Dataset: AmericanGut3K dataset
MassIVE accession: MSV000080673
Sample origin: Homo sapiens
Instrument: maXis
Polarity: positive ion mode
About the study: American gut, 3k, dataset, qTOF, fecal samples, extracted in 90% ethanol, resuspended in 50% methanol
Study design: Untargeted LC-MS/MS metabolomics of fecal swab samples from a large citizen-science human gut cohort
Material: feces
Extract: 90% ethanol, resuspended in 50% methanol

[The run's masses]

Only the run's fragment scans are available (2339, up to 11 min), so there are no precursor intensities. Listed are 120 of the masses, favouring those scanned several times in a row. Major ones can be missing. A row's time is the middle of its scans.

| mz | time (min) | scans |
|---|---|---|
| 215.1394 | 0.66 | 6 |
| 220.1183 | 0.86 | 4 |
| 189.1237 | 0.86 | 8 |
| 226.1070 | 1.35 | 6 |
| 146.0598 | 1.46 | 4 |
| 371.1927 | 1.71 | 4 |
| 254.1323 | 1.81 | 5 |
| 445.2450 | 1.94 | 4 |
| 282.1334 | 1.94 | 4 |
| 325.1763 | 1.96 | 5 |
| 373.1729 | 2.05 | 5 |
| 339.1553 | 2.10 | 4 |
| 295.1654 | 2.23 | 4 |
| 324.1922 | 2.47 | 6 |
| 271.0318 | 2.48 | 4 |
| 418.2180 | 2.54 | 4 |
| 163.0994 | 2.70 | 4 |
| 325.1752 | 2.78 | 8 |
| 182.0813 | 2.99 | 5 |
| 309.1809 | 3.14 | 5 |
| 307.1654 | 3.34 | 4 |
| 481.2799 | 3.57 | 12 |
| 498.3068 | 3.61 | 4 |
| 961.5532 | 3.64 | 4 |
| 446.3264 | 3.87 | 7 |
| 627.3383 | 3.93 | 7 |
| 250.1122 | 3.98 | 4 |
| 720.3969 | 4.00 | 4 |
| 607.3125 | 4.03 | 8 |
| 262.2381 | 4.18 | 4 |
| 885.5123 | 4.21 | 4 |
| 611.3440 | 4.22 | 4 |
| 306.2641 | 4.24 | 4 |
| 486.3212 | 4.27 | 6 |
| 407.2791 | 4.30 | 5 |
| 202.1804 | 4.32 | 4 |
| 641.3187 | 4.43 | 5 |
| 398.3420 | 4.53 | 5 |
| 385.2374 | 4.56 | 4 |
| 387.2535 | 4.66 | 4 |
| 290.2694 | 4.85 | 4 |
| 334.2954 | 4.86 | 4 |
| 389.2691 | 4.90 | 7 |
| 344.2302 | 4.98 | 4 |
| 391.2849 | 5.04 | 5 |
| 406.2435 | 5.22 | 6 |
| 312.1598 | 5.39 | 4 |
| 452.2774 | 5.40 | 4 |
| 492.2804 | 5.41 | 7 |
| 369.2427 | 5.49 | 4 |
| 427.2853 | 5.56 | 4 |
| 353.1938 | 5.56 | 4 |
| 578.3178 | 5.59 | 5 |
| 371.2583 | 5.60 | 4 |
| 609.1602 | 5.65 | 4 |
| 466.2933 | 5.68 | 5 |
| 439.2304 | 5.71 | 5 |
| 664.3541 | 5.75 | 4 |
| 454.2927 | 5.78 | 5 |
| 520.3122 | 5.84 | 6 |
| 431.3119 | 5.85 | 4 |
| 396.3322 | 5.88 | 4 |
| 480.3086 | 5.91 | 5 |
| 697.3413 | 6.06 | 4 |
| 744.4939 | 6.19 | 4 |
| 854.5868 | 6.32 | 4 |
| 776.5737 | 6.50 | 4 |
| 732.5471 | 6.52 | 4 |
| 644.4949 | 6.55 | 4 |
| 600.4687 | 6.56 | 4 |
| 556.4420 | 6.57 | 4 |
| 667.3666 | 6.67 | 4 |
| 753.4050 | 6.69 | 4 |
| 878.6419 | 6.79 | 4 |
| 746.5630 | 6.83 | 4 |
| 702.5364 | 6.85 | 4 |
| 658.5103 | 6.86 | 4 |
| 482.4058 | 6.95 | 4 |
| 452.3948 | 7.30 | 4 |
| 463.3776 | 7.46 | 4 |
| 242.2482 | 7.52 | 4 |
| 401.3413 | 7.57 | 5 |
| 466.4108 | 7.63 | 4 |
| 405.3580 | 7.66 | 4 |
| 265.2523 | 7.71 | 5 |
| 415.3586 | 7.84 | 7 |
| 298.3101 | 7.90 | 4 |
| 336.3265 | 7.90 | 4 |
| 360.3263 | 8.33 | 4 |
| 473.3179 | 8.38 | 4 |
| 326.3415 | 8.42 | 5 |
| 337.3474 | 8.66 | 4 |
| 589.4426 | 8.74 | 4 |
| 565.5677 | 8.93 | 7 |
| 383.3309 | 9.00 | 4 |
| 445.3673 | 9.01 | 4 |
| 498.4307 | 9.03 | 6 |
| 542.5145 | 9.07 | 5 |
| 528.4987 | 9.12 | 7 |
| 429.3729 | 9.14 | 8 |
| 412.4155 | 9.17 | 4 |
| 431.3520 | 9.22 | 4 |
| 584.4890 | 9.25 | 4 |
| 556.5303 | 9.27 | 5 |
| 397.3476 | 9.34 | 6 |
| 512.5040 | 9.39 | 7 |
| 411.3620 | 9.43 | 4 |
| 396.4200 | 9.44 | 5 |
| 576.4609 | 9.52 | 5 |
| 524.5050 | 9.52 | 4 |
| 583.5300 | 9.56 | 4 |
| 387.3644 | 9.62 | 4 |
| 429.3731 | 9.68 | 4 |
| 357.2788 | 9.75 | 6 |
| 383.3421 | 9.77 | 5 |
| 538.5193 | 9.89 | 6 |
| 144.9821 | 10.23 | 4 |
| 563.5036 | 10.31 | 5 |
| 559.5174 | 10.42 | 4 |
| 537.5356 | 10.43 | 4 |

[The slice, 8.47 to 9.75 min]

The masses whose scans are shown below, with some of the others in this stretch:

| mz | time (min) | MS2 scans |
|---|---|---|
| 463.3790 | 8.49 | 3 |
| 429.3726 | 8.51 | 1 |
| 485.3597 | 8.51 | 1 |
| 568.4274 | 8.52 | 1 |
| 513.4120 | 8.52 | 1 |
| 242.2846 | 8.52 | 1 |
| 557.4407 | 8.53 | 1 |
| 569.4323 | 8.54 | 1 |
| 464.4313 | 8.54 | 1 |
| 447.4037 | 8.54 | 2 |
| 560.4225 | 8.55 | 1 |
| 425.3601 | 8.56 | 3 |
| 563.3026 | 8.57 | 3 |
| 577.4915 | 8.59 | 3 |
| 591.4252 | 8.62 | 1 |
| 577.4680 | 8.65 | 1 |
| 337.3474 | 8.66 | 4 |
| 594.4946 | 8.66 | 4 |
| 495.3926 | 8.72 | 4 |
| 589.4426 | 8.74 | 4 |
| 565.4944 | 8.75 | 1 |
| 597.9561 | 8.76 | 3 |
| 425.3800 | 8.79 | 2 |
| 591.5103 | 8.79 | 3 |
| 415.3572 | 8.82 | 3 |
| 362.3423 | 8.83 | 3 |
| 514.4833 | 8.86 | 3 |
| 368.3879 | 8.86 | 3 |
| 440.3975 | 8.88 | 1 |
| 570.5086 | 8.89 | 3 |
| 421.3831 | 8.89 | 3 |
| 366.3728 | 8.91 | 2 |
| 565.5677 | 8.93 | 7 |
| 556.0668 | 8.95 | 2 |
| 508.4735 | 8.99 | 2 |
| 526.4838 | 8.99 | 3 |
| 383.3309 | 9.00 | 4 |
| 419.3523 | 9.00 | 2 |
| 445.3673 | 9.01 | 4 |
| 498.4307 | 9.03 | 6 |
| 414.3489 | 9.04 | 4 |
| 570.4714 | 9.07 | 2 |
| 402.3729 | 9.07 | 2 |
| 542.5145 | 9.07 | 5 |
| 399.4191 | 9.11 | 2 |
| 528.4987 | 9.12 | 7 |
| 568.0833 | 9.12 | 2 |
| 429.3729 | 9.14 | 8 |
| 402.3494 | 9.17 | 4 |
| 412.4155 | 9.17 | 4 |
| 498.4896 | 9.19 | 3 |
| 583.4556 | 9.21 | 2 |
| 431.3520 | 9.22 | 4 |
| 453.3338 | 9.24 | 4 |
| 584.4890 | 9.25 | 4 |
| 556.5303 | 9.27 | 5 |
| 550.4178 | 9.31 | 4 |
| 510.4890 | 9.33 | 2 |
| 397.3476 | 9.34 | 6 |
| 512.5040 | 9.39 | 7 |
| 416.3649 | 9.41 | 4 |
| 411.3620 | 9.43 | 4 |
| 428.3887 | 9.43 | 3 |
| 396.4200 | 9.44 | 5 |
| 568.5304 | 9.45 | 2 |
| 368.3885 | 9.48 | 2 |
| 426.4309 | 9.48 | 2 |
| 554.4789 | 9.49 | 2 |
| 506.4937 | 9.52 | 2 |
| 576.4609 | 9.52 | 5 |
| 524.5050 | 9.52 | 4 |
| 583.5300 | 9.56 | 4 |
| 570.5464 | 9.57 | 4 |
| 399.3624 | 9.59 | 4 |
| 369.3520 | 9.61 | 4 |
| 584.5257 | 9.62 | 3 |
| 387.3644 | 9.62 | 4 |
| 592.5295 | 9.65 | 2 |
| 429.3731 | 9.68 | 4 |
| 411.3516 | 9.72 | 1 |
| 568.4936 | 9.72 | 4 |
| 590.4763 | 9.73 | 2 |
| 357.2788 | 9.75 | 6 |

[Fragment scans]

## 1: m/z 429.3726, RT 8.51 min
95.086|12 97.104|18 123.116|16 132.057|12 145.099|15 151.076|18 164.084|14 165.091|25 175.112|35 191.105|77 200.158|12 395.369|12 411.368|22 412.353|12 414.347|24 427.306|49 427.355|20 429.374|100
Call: Best ion formula, uncertain: C29H49O2+.

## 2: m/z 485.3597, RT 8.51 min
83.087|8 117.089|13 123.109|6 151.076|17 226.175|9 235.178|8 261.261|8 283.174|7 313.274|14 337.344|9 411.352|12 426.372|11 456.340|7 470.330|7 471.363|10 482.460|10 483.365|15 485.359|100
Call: Ion formula C29H50NaO4+; adduct and structure open. Another ion of the same compound would help confirm this.

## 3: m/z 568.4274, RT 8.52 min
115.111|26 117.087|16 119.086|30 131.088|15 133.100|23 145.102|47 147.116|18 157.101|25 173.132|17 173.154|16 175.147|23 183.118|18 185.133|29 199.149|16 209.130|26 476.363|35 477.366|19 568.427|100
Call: Losses from the precursor: C3H9NO2 to 477.366. Low-mass fragments fit 173.154 C10H21O2+, 157.101 C12H13+, 145.102 C11H13+, 119.086 C9H11+. Formula: undetermined. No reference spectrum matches.

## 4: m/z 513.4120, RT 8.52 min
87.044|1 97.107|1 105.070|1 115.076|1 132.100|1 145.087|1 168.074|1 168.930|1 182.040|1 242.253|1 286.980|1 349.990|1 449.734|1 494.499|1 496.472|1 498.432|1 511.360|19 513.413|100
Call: Best ion formula, uncertain: C28H58NaO6+. Another ion of the same compound would help confirm this.

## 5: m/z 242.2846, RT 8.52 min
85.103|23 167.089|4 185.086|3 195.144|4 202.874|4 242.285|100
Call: Ion formula C16H36N+; adduct and structure open.

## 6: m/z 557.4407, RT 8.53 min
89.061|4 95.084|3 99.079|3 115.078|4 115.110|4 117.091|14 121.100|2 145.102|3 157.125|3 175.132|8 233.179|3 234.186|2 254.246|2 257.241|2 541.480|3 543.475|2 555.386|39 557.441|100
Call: Best ion formula, uncertain: C30H62NaO7+. Another ion of the same compound would help confirm this.

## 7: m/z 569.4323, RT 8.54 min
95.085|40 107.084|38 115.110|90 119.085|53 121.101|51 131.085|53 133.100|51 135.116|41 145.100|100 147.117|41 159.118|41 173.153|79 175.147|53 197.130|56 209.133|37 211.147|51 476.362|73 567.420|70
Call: Low-mass fragments fit 147.117 C11H15+, 121.101 C9H13+. Formula: undetermined. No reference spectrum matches.

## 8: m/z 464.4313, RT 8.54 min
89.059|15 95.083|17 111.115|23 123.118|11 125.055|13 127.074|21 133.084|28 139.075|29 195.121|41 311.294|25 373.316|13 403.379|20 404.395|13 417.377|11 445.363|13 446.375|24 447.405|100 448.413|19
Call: Best ion formula, uncertain: C26H58NO5+.

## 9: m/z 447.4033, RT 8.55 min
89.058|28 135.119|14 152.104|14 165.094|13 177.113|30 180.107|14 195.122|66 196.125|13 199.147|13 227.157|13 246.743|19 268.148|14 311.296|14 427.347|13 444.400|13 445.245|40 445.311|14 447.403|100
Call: Ion formula C26H55O5+; adduct and structure open. This scan alone may not settle the call.

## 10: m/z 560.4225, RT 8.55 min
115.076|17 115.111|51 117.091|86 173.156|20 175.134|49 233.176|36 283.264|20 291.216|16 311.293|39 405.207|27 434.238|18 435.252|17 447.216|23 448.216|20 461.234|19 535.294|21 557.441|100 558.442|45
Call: Formula: undetermined. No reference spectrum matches.

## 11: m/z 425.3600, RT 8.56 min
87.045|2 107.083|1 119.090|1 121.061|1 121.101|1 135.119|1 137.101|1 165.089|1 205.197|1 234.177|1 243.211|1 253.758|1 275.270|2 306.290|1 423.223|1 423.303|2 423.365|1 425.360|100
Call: Ion formula C24H50NaO4+; adduct and structure open. Another ion of the same compound would help confirm this.

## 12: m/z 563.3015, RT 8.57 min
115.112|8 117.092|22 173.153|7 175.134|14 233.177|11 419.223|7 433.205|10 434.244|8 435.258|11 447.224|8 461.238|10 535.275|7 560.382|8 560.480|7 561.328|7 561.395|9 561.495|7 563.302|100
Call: Low-mass fragments fit 117.092 C6H13O2+, 115.112 C7H15O+. Formula: undetermined. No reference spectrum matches.

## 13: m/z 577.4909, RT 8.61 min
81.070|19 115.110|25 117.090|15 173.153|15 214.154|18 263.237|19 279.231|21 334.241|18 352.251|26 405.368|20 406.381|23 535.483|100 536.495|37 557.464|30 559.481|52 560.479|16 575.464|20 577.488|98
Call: Losses from the precursor: H2O to 559.481. Low-mass fragments fit 81.070 C6H9+. Formula: undetermined. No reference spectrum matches.

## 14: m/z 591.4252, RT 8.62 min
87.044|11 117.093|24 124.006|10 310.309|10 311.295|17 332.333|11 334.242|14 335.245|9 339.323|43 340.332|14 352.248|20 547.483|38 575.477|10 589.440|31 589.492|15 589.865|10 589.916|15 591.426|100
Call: Best ion formula, uncertain: C35H59O7+.

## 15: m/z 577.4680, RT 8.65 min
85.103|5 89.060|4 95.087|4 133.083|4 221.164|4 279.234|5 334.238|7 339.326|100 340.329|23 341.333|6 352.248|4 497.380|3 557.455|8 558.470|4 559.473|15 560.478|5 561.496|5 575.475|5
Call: Best ion formula, uncertain: C32H65O8+. This scan alone may not settle the call. Estimated probability 0.90.
Possible structures for C32H64O8 [M+H]+ (probability):
- CCCCCCCCCCCCCCCCCC(=O)OCCCCOCCOCCOCCOCCOCCO: 17%
- CCCCCCCCC=CCCCCCCCCOCCOCCOCCOCCOCCOCCOCCO: 3%
- other: 80%
Assigned peaks:
- m/z 339.326 C22H43O2+

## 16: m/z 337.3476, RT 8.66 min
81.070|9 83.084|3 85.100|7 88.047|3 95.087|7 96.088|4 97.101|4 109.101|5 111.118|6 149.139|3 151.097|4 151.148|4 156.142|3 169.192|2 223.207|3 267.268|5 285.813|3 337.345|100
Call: Best ion formula, uncertain: C23H45O+. This scan alone may not settle the call.

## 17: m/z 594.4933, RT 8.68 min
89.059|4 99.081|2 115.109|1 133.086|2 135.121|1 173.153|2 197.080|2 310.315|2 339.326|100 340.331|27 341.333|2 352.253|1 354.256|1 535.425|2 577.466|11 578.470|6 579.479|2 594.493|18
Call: Likely formula C32H64O8 ([M+NH4]+, ion C32H68NO8+). Some main peaks are unassigned, so the spectrum may be mixed.

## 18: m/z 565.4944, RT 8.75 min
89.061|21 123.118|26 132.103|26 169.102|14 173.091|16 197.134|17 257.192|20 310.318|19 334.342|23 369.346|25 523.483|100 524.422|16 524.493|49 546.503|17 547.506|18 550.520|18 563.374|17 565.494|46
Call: Low-mass fragments fit 169.102 C13H13+. Ranked ion formulas (unconfirmed): C34H65N2O4+ 0.23. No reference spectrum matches.

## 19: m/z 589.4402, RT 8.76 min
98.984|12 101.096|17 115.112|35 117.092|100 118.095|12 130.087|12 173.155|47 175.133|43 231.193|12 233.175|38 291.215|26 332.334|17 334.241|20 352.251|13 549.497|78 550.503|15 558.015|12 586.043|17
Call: Low-mass fragments fit 130.087 C6H12NO2+, 117.092 C6H13O2+, 115.112 C7H15O+. Formula: undetermined. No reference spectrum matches.

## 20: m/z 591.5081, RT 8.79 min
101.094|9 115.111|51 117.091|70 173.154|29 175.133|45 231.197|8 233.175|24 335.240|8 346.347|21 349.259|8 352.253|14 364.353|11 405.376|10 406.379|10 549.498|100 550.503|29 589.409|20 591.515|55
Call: Losses from the precursor: C2H2O to 549.498. Low-mass fragments fit 173.154 C10H21O2+, 117.091 C6H13O2+. Ranked ion formulas (unconfirmed): C36H67N2O4+ 0.27. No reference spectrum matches.

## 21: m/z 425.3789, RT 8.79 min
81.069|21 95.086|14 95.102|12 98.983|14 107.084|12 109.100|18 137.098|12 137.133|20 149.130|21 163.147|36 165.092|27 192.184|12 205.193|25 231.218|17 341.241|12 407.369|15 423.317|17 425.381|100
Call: Losses from the precursor: H2O to 407.369. Low-mass fragments fit 137.133 C10H17+, 95.086 C7H11+, 81.069 C6H9+. Formula: undetermined. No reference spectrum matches.

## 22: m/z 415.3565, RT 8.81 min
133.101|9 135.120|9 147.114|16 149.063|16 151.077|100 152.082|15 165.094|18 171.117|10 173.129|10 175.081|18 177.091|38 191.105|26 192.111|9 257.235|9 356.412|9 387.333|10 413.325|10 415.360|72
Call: Best ion formula, uncertain: C28H47O2+. This scan alone may not settle the call.

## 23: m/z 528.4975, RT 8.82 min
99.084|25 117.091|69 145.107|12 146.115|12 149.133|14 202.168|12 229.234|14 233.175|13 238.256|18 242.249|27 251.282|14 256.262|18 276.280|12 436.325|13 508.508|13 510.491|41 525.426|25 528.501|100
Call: Best ion formula, uncertain: C32H66NO4+.

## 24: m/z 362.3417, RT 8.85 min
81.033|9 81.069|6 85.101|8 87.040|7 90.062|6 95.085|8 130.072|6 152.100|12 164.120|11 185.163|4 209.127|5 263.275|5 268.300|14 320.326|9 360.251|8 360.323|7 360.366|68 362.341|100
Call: Ion formula C24H44NO+; adduct and structure open. This scan alone may not settle the call.

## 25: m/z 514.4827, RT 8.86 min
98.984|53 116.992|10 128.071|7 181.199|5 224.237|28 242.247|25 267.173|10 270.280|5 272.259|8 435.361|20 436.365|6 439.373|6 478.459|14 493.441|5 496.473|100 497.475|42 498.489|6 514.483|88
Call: Probably Cer 31:0;O3, C31H63NO4, as [M+H]+. Estimated probability 0.78.
Assigned peaks:
- m/z 514.483 C31H64NO4+ precursor
- m/z 496.473 C31H62NO3+ loss of H2O
- m/z 272.259 C16H34NO2+
- m/z 270.280 C17H36NO+
- m/z 242.247 C15H32NO+
- m/z 224.237 C15H30N+
- m/z 128.071 C6H10NO2+

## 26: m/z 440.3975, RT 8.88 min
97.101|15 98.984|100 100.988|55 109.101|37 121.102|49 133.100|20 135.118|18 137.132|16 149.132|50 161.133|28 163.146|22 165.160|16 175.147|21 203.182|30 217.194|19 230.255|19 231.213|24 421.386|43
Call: Low-mass fragments fit 161.133 C12H17+, 149.132 C11H17+, 109.101 C8H13+, 97.101 C7H13+. Formula: undetermined. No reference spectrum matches.

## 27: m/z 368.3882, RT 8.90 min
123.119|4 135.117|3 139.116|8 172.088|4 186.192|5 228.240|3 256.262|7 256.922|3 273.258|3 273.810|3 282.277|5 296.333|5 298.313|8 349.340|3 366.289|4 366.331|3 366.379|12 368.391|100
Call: Ion formula C24H50NO+; adduct and structure open. This scan alone may not settle the call.

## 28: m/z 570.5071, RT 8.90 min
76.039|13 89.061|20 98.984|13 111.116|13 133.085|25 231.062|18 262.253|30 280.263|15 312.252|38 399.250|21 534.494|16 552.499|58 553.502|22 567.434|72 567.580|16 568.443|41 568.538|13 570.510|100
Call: Ion formula C34H68NO5+; adduct and structure open. This scan alone may not settle the call.

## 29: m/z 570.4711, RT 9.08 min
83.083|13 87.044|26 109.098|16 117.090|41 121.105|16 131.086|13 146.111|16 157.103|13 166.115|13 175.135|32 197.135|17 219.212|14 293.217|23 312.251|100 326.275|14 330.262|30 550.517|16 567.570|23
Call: Low-mass fragments fit 131.086 C10H11+, 87.044 C4H7O2+. Formula: undetermined. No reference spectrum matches.

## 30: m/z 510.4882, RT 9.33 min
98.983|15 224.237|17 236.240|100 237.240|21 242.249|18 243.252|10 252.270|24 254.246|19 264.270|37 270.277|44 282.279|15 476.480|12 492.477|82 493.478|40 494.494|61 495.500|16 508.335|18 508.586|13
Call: [M+H]+ of Cer 18:1;O2/14:0, C32H63NO3 (rule-based lipid annotation).
Assigned peaks:
- m/z 492.477 C32H62NO2+ loss of H2O
- m/z 282.279 C18H36NO+
- m/z 264.270 C18H34N+
- m/z 252.270 C17H34N+
- m/z 224.237 C15H30N+

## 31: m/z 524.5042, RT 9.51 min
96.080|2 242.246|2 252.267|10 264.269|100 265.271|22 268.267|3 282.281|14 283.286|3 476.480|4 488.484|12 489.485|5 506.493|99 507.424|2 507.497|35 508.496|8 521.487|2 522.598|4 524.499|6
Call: ceramide; Cer 18:1;O2/15:0; C33H65NO3; [M+H]+.
Assigned peaks:
- m/z 524.499 C33H66NO3+ precursor
- m/z 506.493 C33H64NO2+ loss of H2O
- m/z 488.484 C33H62NO+ loss of 2 H2O
- m/z 264.269 C18H34N+

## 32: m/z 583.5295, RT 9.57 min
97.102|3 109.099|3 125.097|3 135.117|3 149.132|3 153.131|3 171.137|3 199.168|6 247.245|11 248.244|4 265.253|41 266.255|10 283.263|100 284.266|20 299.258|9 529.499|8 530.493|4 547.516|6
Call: Likely formula C36H70O5 ([M+H]+, ion C36H71O5+). Estimated probability 0.98. Likely class: Fatty Acyls.
Possible structures for C36H70O5 [M+H]+ (probability):
- 12-(12-hydroxyoctadecanoyloxy)octadecanoic acid, CCCCCCC(O)CCCCCCCCCCC(=O)OC(CCCCCC)CCCCCCCCCCC(=O)O: 13%
- 12-(7-hydroxyoctadecanoyloxy)octadecanoic acid, CCCCCCCCCCCC(O)CCCCCC(=O)OC(CCCCCC)CCCCCCCCCCC(=O)O: 6%
- other: 81%
Assigned peaks:
- m/z 529.499 C36H65O2+ loss of 3 H2O
- m/z 299.258 C18H35O3+
- m/z 283.263 C18H35O2+
- m/z 265.253 C18H33O+

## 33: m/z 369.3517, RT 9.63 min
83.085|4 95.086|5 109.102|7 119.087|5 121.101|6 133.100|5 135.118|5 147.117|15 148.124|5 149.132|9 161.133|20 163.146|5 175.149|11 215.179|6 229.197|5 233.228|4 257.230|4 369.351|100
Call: Ion formula C27H45+; adduct and structure open. Estimated probability 1.00. Likely class: Steroids and steroid derivatives. Possibly formed in the source.
Assigned peaks:
- m/z 369.351 C27H45+ precursor
- m/z 175.149 C13H19+
- m/z 161.133 C12H17+
- m/z 149.132 C11H17+
- m/z 147.117 C11H15+
- m/z 135.118 C10H15+
- m/z 121.101 C9H13+
- m/z 109.102 C8H13+
- m/z 95.086 C7H11+

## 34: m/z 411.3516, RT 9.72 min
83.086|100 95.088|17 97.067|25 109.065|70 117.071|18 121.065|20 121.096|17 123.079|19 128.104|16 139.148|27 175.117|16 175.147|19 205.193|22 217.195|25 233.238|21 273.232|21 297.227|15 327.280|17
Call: Low-mass fragments fit 139.148 C10H19+, 121.065 C8H9O+, 109.065 C7H9O+. Formula: undetermined. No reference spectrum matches.

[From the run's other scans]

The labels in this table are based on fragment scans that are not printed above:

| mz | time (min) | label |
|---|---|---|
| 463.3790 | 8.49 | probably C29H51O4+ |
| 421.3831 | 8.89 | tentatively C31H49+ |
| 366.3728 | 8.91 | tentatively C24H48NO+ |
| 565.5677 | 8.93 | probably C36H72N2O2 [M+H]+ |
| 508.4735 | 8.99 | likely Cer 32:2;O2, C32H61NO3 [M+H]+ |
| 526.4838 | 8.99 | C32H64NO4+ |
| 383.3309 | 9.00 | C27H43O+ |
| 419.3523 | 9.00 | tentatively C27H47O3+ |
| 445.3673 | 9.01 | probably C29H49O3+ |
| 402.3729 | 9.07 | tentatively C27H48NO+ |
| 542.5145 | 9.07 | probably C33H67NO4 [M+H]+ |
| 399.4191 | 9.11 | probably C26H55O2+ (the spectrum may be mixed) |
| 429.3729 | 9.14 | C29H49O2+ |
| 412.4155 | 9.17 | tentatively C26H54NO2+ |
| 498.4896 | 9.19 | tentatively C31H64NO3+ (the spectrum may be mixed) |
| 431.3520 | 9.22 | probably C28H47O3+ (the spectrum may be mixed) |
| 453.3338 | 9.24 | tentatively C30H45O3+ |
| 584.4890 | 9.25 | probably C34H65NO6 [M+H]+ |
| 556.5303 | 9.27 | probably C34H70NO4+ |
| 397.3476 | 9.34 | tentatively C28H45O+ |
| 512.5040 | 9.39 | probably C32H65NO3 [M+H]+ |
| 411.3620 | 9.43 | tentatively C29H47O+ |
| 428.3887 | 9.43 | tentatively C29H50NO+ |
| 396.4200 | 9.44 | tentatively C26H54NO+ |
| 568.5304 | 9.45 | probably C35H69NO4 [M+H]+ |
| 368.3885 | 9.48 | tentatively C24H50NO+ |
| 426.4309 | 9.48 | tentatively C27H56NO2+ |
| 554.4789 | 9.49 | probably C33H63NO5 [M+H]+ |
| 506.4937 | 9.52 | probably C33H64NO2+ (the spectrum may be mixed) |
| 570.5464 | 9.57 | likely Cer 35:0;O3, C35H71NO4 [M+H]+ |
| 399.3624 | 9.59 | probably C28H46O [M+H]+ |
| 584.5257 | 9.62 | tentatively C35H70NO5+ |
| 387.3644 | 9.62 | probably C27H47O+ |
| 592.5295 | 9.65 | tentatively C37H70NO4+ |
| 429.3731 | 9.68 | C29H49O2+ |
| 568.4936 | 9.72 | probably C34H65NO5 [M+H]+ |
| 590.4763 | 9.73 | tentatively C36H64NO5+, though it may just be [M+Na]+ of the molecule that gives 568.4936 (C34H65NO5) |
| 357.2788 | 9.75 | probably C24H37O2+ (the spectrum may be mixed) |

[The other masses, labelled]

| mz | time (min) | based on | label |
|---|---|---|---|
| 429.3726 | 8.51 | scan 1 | tentatively C29H49O2+ |
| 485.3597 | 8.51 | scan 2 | probably C29H50NaO4+ |
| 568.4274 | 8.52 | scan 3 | unassigned |
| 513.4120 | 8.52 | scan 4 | tentatively C28H58NaO6+ |
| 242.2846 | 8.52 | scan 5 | probably C16H36N+ |
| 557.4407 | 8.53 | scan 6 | tentatively C30H62NaO7+ |
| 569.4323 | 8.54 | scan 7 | unassigned |
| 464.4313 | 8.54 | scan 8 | tentatively C26H58NO5+ |
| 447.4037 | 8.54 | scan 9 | probably C26H55O5+ |
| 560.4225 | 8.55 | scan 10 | unassigned |
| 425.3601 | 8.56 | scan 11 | probably C24H50NaO4+ |
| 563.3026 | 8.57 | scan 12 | unassigned |
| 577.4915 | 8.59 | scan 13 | unassigned |
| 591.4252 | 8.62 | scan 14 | tentatively C35H59O7+ |
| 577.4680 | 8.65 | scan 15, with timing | probably [M+H]+ of the molecule that gives 594.4946 (C32H64O8) |
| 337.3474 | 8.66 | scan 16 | tentatively C23H45O+ |
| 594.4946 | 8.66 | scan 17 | probably C32H64O8 [M+NH4]+ (the spectrum may be mixed) |
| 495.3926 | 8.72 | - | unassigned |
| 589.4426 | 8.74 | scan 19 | unassigned |
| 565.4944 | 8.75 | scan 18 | unassigned |
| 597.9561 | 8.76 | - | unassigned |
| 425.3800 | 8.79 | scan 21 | unassigned |
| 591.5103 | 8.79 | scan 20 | unassigned |
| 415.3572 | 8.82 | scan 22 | tentatively C28H47O2+ |
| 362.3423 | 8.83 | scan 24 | probably C24H44NO+ |
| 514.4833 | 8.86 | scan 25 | likely Cer 31:0;O3, C31H63NO4 [M+H]+ |
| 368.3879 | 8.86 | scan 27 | probably C24H50NO+ |
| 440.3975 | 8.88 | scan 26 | unassigned |
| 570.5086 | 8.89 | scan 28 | probably C34H68NO5+ |
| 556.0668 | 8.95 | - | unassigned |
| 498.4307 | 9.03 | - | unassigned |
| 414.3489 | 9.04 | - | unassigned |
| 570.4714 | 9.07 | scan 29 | unassigned |
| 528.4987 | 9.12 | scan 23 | tentatively C32H66NO4+ |
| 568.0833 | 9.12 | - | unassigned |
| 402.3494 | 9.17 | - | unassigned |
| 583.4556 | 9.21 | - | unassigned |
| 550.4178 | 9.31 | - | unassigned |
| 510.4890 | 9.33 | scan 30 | Cer 18:1;O2/14:0, C32H63NO3 [M+H]+ |
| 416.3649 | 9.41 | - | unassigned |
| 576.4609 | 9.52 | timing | probably [M+Na]+ of the molecule that gives 554.4789 (C33H63NO5) |
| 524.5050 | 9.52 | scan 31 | Cer 18:1;O2/15:0, C33H65NO3 [M+H]+ |
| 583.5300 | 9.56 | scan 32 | probably C36H70O5 [M+H]+ |
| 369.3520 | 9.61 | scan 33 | C27H45+ |
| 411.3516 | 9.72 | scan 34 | unassigned |

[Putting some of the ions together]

- At 8.66 min, 2 masses probably come from one molecule, C32H64O8: 594.4946 [M+NH4]+ and 577.4680 [M+H]+.
- At 9.49 min, 2 masses probably come from one molecule, C33H63NO5: 554.4789 [M+H]+ and 576.4609 [M+Na]+.